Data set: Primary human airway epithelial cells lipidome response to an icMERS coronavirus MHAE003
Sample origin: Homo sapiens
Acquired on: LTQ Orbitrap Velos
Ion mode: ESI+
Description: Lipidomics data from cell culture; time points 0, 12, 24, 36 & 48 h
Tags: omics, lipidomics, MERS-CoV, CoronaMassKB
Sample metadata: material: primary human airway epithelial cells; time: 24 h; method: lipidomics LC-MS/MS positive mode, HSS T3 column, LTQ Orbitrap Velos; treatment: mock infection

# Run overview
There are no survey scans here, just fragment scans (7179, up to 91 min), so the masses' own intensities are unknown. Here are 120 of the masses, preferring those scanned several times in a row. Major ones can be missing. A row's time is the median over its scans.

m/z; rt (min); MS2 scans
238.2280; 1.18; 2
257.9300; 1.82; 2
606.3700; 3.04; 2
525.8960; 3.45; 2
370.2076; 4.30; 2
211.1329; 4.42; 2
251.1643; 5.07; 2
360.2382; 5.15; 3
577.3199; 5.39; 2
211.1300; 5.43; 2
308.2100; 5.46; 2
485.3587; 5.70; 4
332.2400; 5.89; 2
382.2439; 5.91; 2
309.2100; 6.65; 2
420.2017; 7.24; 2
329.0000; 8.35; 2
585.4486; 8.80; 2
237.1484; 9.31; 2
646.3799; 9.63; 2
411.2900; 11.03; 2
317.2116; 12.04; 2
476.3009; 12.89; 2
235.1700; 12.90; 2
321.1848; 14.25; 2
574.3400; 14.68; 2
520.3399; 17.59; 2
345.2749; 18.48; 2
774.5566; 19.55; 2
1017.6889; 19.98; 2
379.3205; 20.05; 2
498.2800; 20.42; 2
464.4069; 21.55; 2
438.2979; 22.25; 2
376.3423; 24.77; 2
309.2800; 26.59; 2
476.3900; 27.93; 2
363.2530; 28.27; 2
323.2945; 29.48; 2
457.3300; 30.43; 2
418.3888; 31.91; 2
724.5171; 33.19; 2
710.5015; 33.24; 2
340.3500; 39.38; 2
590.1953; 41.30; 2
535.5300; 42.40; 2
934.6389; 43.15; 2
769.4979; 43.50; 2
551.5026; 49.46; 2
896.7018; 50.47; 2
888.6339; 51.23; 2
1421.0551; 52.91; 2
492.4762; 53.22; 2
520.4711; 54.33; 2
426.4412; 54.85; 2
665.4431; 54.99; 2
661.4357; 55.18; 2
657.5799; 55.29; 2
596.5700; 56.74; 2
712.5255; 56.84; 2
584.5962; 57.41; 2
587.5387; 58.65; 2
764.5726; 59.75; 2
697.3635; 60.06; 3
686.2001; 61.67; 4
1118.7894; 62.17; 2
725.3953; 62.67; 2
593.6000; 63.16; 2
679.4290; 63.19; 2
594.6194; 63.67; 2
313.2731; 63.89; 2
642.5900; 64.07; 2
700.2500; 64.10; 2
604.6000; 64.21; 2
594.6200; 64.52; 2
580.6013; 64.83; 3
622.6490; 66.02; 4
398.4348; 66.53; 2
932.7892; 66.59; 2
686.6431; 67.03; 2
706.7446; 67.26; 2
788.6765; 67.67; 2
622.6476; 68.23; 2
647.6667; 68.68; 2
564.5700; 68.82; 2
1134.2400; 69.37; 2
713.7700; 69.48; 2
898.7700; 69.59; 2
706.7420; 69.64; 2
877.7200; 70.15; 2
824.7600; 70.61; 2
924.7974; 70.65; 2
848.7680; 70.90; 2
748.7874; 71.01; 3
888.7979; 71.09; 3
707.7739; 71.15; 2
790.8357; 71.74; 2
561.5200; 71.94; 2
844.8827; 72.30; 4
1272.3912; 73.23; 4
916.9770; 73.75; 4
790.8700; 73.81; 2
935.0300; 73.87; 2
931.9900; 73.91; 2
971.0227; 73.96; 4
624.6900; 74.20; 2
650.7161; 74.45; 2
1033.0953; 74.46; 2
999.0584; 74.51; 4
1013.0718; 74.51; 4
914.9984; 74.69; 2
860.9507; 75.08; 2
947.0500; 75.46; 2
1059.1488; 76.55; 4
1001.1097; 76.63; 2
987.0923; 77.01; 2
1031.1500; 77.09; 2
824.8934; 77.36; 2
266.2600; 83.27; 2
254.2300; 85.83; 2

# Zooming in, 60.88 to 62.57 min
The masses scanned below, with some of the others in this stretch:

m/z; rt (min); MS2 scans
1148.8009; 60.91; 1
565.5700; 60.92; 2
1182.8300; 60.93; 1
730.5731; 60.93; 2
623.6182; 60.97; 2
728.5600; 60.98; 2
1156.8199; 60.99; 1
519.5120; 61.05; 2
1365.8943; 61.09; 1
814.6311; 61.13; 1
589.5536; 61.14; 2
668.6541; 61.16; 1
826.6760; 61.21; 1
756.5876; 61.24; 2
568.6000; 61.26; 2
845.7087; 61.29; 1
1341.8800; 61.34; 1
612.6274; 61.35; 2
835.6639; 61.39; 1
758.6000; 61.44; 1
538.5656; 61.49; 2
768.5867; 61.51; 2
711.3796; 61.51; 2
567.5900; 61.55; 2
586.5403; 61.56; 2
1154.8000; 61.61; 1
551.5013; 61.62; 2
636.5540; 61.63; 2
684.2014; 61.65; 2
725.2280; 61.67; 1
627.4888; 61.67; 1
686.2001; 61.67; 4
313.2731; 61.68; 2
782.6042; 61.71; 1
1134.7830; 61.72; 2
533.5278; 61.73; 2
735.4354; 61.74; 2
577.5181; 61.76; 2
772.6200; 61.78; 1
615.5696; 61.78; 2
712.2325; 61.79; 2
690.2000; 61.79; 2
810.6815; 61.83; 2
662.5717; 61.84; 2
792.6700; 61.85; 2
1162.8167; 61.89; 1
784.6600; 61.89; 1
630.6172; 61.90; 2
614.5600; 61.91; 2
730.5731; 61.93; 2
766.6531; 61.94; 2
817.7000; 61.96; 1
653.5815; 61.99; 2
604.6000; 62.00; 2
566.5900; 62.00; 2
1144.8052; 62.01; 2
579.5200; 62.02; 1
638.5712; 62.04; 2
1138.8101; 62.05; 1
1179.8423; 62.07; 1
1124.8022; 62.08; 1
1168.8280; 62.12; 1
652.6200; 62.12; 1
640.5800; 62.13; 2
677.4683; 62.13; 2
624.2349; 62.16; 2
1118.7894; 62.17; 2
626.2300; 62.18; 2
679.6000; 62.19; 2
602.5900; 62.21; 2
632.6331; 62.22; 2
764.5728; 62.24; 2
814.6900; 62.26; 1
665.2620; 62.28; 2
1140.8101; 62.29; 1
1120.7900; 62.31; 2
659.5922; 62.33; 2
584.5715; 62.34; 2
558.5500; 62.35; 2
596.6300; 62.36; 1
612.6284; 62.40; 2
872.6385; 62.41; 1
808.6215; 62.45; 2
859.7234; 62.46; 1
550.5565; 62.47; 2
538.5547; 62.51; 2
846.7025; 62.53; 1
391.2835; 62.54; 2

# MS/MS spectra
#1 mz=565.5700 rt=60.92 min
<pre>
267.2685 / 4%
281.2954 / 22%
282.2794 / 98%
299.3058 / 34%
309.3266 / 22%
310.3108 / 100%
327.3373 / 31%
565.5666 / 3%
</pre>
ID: [M+H]+ of C36H72N2O2; probably N-[2-(hexadecanoylamino)ethyl]octadecanamide, CCCCCCCCCCCCCCCCCC(=O)NCCNC(=O)CCCCCCCCCCCCCCC or a near isomer. Likely class: Fatty Acyls.
Fragment ions:
  565.5666 C36H73N2O2+ precursor
  327.3373 C20H43N2O+
  310.3108 C20H40NO+
  309.3266 C20H41N2+
  299.3058 C18H39N2O+
  282.2794 C18H36NO+
  281.2954 C18H37N2+

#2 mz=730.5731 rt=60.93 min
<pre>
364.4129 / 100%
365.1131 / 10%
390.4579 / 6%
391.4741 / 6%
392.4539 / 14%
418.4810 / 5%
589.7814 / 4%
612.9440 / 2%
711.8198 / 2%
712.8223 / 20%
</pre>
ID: Tentative composition C41H81NO7P+. Much of the strong signal is not assigned to this ion.

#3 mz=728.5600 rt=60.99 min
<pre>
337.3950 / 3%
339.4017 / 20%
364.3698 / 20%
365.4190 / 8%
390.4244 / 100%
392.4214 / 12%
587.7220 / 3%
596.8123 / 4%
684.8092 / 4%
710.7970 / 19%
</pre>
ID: Ion formula C41H79NO7P+; adduct and structure open. Likely class: Glycerophospholipids. This scan alone may not settle the call.

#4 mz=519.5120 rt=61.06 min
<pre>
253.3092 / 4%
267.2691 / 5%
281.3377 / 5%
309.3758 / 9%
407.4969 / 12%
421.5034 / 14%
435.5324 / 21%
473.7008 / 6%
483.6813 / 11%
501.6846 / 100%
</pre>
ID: Tentative composition C35H67O2+. This scan alone may not settle the call. Much of the strong signal is not assigned to this ion.

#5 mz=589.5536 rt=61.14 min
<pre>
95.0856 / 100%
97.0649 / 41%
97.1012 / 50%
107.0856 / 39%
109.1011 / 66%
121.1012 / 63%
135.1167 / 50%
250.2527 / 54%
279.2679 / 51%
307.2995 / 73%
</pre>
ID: Ion C39H73O3+, likely [M+H]+ of C39H72O3; structure open.
Fragment ions:
  307.2995 C21H39O+
  279.2679 C19H35O+
  135.1167 C10H15+
  121.1012 C9H13+
  109.1011 C8H13+
  107.0856 C8H11+
  97.1012 C7H13+
  97.0649 C6H9O+
  95.0856 C7H11+

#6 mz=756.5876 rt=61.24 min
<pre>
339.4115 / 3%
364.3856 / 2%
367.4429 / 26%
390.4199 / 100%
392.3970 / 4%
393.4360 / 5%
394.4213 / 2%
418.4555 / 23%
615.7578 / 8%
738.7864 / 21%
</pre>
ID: Ion formula C43H83NO7P+; adduct and structure open. Likely class: Glycerophospholipids. This scan alone may not settle the call.

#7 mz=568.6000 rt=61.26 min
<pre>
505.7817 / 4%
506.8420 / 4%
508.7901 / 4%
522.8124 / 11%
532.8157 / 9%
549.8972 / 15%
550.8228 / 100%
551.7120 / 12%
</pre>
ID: Tentative composition C37H78NO2+. This scan alone may not settle the call.

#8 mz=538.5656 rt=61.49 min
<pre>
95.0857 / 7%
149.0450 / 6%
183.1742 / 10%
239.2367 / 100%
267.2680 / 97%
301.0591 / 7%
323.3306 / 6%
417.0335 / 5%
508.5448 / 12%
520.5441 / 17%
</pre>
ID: Ranked ion formulas (unconfirmed): C34H72N3O+, score 0.10. Fragments with one fitting formula: 95.0857 C7H11+.

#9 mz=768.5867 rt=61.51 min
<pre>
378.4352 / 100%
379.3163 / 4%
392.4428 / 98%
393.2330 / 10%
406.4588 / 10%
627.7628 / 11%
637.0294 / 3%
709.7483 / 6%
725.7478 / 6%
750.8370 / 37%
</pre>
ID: Tentative composition C44H83NO7P+. Much of the strong signal is not assigned to this ion.

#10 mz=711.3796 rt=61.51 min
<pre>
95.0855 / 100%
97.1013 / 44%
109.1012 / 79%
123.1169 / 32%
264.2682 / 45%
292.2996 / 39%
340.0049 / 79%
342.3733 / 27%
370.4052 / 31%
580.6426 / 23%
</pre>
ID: Fragments with one fitting formula: 123.1169 C9H15+, 109.1012 C8H13+, 97.1013 C7H13+, 95.0855 C7H11+.

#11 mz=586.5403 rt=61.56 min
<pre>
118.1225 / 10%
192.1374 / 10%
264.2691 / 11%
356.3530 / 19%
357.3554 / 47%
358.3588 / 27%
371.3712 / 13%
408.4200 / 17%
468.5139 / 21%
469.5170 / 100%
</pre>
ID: Tentative composition C35H72NO5+.

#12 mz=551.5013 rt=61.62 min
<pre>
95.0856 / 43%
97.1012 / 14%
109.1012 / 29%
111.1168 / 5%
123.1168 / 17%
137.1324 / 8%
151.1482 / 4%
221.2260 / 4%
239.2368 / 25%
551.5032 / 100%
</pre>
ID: Ion formula C35H67O4+; adduct and structure open. Likely class: Glycerolipids.
Fragment ions:
  551.5032 C35H67O4+ precursor
  239.2368 C16H31O+
  221.2260 C16H29+
  151.1482 C11H19+
  137.1324 C10H17+
  123.1168 C9H15+
  111.1168 C8H15+
  109.1012 C8H13+
  97.1012 C7H13+
  95.0856 C7H11+

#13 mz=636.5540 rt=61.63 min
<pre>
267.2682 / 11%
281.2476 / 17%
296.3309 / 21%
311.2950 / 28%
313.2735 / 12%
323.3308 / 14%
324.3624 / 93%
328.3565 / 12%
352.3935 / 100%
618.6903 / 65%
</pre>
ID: Tentative composition C39H74NO5+.
Fragment ions:
  352.3935 C24H50N+
  328.3565 C21H46NO+
  324.3624 C22H46N+
  323.3308 C22H43O+
  313.2735 C19H37O3+
  311.2950 C20H39O2+
  296.3309 C20H42N+
  281.2476 C18H33O2+
  267.2682 C18H35O+

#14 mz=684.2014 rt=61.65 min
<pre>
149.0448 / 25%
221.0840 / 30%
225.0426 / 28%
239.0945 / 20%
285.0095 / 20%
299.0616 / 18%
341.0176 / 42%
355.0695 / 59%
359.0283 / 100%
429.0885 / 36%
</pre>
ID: Reads as siloxane background ion.

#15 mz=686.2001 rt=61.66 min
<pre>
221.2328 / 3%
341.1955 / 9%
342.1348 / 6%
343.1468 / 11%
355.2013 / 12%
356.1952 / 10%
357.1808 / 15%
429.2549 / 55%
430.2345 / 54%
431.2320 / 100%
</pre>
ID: Reads as siloxane background ion. This scan alone may not settle the call.

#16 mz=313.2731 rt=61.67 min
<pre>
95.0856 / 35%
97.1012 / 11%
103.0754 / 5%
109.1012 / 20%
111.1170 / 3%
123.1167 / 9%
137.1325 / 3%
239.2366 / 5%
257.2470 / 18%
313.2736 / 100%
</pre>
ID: Probably MG 16:0, C19H38O4, as [M+H-H2O]+.
Fragment ions:
  313.2736 C19H37O3+ precursor
  257.2470 C16H33O2+ (loss of C3H4O)
  239.2366 C16H31O+ (loss of C3H6O2)
  137.1325 C10H17+ (loss of C9H20O3)
  123.1167 C9H15+ (loss of C10H22O3)
  111.1170 C8H15+
  109.1012 C8H13+
  103.0754 C5H11O2+
  97.1012 C7H13+
  95.0856 C7H11+

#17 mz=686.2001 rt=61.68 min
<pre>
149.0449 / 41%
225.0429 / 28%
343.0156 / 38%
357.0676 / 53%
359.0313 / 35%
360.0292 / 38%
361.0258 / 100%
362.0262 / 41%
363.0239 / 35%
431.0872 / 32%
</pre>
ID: Reads as siloxane background ion.

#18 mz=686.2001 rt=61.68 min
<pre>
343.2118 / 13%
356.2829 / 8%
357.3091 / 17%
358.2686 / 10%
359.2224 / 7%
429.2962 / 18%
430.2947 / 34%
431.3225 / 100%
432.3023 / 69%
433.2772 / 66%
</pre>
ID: Reads as siloxane background ion. This scan alone may not settle the call.

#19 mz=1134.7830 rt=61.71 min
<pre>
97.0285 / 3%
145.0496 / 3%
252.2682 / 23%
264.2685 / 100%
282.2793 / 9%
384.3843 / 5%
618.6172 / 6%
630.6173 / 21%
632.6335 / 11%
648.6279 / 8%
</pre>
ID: [M+H]+ of C60H111NO18; a weak lead is iGb3Cer d18:1/24:1, CCCCCCCCC=CCCCCCCCCCCCCCC(=O)NC(COC1OC(CO)C(OC2OC(CO)C(O)C(OC3OC(CO)C(O)C(O)C3O)C2O)C(O)C1O)C(O)C=CCCCCCCCCCCCCC or something close to it. Likely class: Sphingolipids.
Fragment ions:
  648.6279 C42H82NO3+
  632.6335 C42H82NO2+
  630.6173 C42H80NO2+
  384.3843 C24H50NO2+
  282.2793 C18H36NO+
  264.2685 C18H34N+
  252.2682 C17H34N+

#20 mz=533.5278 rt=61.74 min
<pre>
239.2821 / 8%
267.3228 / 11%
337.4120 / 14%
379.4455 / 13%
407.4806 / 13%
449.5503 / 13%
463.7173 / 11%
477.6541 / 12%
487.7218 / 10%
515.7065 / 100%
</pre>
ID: Ion formula C36H69O2+; adduct and structure open. This scan alone may not settle the call. Much of the strong signal is not assigned to this ion.

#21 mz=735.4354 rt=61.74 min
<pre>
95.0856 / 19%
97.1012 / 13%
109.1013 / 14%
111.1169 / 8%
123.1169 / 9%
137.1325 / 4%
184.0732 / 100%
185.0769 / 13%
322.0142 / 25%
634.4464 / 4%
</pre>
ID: Fragments with one fitting formula: 123.1169 C9H15+, 111.1169 C8H15+, 109.1013 C8H13+, 97.1012 C7H13+, 95.0856 C7H11+.

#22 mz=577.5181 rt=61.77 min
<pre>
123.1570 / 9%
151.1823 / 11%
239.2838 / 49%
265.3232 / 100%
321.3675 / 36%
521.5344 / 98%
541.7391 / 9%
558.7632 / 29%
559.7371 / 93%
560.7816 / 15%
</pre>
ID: Ion formula C37H69O4+; adduct and structure open. This scan alone may not settle the call.

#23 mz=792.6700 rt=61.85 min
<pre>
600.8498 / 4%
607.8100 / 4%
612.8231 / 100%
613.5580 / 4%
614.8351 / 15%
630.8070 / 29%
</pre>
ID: Ion formula C48H90NO7+; adduct and structure open. This scan alone may not settle the call. Much of the strong signal is not assigned to this ion.

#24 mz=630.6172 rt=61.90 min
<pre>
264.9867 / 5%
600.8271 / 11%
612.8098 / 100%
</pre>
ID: Ion formula C42H80NO2+; adduct and structure open. This scan alone may not settle the call. Much of the strong signal is not assigned to this ion.

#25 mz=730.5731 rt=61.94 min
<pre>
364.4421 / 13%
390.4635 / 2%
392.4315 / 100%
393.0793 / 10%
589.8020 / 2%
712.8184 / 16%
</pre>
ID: Tentative composition C41H81NO7P+. Much of the strong signal is not assigned to this ion.

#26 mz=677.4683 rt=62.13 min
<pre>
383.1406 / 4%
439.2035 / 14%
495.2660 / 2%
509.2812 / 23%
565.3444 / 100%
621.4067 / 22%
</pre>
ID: Tentative composition C43H66O4P+.
Fragment ions:
  621.4067 C39H58O4P+ (loss of C4H8)
  565.3444 C35H50O4P+ (loss of C8H16)
  509.2812 C31H42O4P+ (loss of C12H24)
  439.2035 C26H32O4P+

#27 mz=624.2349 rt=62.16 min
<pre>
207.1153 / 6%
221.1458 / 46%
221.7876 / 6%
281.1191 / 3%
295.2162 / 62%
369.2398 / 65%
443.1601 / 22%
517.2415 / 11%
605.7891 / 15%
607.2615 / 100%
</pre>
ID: Reads as siloxane background ion. This scan alone may not settle the call.

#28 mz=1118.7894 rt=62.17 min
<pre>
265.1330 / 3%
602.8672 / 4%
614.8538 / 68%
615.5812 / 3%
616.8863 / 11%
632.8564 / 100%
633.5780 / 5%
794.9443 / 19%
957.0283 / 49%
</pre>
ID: Ion formula C60H112NO17+; adduct and structure open. This scan alone may not settle the call. Much of the strong signal is not assigned to this ion.

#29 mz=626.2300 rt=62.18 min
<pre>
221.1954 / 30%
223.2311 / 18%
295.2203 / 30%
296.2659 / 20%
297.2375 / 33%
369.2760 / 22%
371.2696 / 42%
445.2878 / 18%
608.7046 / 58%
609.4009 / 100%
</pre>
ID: Reads as siloxane background ion. This scan alone may not settle the call.

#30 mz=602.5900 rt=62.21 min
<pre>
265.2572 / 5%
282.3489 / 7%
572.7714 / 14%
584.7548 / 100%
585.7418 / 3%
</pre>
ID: Tentative composition C40H76NO2+. This scan alone may not settle the call. Much of the strong signal is not assigned to this ion.

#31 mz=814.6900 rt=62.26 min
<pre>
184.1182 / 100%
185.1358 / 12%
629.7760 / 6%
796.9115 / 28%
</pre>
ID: Tentative composition C51H92NO6+. Much of the strong signal is not assigned to this ion.

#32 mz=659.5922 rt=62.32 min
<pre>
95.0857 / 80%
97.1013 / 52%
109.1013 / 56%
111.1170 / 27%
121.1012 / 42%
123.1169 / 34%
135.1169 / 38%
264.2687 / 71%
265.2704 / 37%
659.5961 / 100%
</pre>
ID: Tentative composition C43H79O4+.
Fragment ions:
  659.5961 C43H79O4+ precursor
  135.1169 C10H15+
  123.1169 C9H15+
  121.1012 C9H13+
  111.1170 C8H15+
  109.1013 C8H13+
  97.1013 C7H13+
  95.0857 C7H11+

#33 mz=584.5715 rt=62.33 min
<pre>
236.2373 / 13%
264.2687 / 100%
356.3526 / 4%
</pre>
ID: Tentative composition C40H74NO+.
Fragment ions:
  264.2687 C18H34N+
  236.2373 C16H30N+

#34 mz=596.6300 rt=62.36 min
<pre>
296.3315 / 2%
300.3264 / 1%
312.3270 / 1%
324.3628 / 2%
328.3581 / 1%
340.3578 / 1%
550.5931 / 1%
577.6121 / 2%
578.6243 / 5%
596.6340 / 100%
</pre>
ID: Ion C39H82NO2+, likely [M+H]+ of C39H81NO2; structure open.
Fragment ions:
  596.6340 C39H82NO2+ precursor
  578.6243 C39H80NO+ (loss of H2O)
  550.5931 C37H76NO+ (loss of C2H6O)
  340.3578 C22H46NO+
  328.3581 C21H46NO+
  324.3628 C22H46N+
  312.3270 C20H42NO+
  300.3264 C19H42NO+
  296.3315 C20H42N+

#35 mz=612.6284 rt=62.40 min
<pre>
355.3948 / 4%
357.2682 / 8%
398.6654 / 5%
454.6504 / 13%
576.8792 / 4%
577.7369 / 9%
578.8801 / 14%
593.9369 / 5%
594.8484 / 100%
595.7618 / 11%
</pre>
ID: Tentative composition C39H82NO3+. This scan alone may not settle the call. Much of the strong signal is not assigned to this ion.

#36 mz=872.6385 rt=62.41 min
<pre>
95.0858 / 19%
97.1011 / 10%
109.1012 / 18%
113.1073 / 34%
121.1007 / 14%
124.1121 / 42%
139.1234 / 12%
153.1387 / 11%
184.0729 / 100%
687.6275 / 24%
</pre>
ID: Ion C48H91NO10P+, likely [M+H]+ of C48H90NO10P; structure open. Likely class: Glycerophospholipids.
Fragment ions:
  687.6275 C45H83O4+ (loss of C3H8NO6P)
  184.0729 C5H15NO4P+
  124.1121 C8H14N+
  121.1007 C9H13+
  109.1012 C8H13+
  97.1011 C7H13+
  95.0858 C7H11+

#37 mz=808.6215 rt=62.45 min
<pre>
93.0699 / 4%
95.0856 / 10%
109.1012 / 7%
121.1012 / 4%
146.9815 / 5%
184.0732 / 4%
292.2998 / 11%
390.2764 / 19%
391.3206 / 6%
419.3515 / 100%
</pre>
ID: Tentative composition C47H87NO7P+. Likely class: Glycerophospholipids.
Fragment ions:
  419.3515 C27H47O3+
  391.3206 C25H43O3+
  390.2764 C20H41NO4P+
  292.2998 C20H38N+
  184.0732 C5H15NO4P+
  109.1012 C8H13+
  95.0856 C7H11+

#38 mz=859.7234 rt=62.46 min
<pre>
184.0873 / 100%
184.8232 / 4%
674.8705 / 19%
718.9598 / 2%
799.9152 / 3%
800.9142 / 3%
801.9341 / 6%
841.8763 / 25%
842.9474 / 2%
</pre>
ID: Probably SM 44:1;O3, C49H99N2O7P, as [M+H]+. This scan alone may not settle the call.

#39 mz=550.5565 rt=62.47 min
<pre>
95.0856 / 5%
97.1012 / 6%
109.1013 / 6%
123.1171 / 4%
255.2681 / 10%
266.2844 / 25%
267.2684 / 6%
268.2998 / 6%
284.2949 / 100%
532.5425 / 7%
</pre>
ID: Ion formula C36H72NO2+; adduct and structure open. Likely class: Sphingolipids.
Fragment ions:
  532.5425 C36H70NO+ (loss of H2O)
  284.2949 C18H38NO+
  268.2998 C18H38N+
  267.2684 C18H35O+
  266.2844 C18H36N+
  255.2681 C17H35O+
  123.1171 C9H15+
  109.1013 C8H13+
  97.1012 C7H13+
  95.0856 C7H11+

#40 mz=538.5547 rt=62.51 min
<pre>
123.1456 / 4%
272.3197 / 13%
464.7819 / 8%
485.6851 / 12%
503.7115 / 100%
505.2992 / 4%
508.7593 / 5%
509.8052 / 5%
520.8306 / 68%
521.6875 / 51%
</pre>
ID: Ion formula C35H72NO2+; adduct and structure open. This scan alone may not settle the call.

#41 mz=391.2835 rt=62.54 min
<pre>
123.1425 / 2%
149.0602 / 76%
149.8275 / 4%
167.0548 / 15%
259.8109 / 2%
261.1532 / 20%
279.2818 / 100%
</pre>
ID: Tentative composition C24H39O4+. Much of the strong signal is not assigned to this ion.

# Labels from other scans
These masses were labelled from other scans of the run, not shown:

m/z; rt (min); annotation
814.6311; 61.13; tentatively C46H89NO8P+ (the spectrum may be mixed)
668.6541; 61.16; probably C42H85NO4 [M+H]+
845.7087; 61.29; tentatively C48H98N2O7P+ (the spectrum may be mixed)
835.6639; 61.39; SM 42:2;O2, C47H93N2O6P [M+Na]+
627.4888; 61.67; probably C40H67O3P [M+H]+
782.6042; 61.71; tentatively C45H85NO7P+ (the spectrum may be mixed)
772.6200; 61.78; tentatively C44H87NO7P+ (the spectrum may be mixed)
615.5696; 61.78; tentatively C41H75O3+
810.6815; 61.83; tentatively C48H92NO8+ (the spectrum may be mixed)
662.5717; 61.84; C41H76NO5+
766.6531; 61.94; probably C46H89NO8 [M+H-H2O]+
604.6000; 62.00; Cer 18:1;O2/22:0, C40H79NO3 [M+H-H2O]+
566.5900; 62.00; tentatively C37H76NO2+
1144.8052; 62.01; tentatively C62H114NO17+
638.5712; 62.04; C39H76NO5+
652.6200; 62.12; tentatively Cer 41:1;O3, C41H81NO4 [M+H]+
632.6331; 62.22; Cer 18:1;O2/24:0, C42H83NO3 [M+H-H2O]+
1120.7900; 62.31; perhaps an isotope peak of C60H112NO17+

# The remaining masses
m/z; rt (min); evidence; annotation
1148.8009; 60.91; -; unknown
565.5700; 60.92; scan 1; likely N-[2-(hexadecanoylamino)ethyl]octadecanamide or an isomer, C36H72N2O2 [M+H]+, usually a lab contaminant
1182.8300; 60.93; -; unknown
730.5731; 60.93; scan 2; tentatively C41H81NO7P+ (the spectrum may be mixed)
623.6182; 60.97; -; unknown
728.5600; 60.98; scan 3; probably C41H79NO7P+
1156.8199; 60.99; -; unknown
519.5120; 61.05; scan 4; tentatively C35H67O2+ (the spectrum may be mixed)
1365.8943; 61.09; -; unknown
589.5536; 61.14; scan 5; probably C39H72O3 [M+H]+
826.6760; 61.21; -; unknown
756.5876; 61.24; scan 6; probably C43H83NO7P+
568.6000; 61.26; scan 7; tentatively C37H78NO2+
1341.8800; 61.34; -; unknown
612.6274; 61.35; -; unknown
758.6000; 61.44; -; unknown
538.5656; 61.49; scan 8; unknown
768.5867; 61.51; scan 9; tentatively C44H83NO7P+ (the spectrum may be mixed)
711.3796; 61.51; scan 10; unknown
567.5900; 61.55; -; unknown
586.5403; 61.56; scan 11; tentatively C35H72NO5+
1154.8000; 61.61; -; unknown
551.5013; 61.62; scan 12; C35H67O4+
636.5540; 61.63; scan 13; tentatively C39H74NO5+
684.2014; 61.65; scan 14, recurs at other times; probably a siloxane background ion (perhaps background, or a peak's tail)
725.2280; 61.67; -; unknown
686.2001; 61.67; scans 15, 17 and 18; probably a siloxane background ion
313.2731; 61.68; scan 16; likely MG 16:0, C19H38O4 [M+H-H2O]+
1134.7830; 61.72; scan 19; tentatively iGb3Cer d18:1/24:1 or an isomer, C60H111NO18 [M+H]+
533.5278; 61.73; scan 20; probably C36H69O2+ (the spectrum may be mixed)
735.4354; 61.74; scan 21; unknown
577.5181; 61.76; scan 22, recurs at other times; probably C37H69O4+ (perhaps background, or a peak's tail)
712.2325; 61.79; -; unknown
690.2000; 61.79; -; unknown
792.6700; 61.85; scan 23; probably C48H90NO7+ (the spectrum may be mixed)
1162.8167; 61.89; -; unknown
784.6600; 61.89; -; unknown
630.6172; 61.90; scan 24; probably C42H80NO2+ (the spectrum may be mixed)
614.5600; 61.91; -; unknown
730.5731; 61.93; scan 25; tentatively C41H81NO7P+ (the spectrum may be mixed)
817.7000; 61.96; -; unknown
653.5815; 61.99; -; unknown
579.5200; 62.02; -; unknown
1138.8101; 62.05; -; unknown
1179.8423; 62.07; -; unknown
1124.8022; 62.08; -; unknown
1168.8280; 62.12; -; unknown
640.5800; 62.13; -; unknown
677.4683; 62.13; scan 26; tentatively C43H66O4P+
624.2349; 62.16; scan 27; probably a siloxane background ion
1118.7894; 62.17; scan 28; probably C60H112NO17+ (the spectrum may be mixed)
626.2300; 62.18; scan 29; probably a siloxane background ion
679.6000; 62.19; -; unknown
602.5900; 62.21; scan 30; tentatively C40H76NO2+ (the spectrum may be mixed)
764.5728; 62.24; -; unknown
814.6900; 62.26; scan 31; tentatively C51H92NO6+ (the spectrum may be mixed)
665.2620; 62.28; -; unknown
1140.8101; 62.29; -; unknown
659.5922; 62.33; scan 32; tentatively C43H79O4+
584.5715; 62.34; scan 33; tentatively C40H74NO+
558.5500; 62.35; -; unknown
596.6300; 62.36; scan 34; probably C39H81NO2 [M+H]+
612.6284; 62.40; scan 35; tentatively C39H82NO3+ (the spectrum may be mixed)
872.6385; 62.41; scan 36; probably C48H90NO10P [M+H]+
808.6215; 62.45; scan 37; tentatively C47H87NO7P+
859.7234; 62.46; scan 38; likely SM 44:1;O3, C49H99N2O7P [M+H]+
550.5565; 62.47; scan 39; C36H72NO2+
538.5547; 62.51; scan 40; probably C35H72NO2+
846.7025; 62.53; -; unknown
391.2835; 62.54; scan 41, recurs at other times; tentatively C24H39O4+ (the spectrum may be mixed) (perhaps background, or a peak's tail)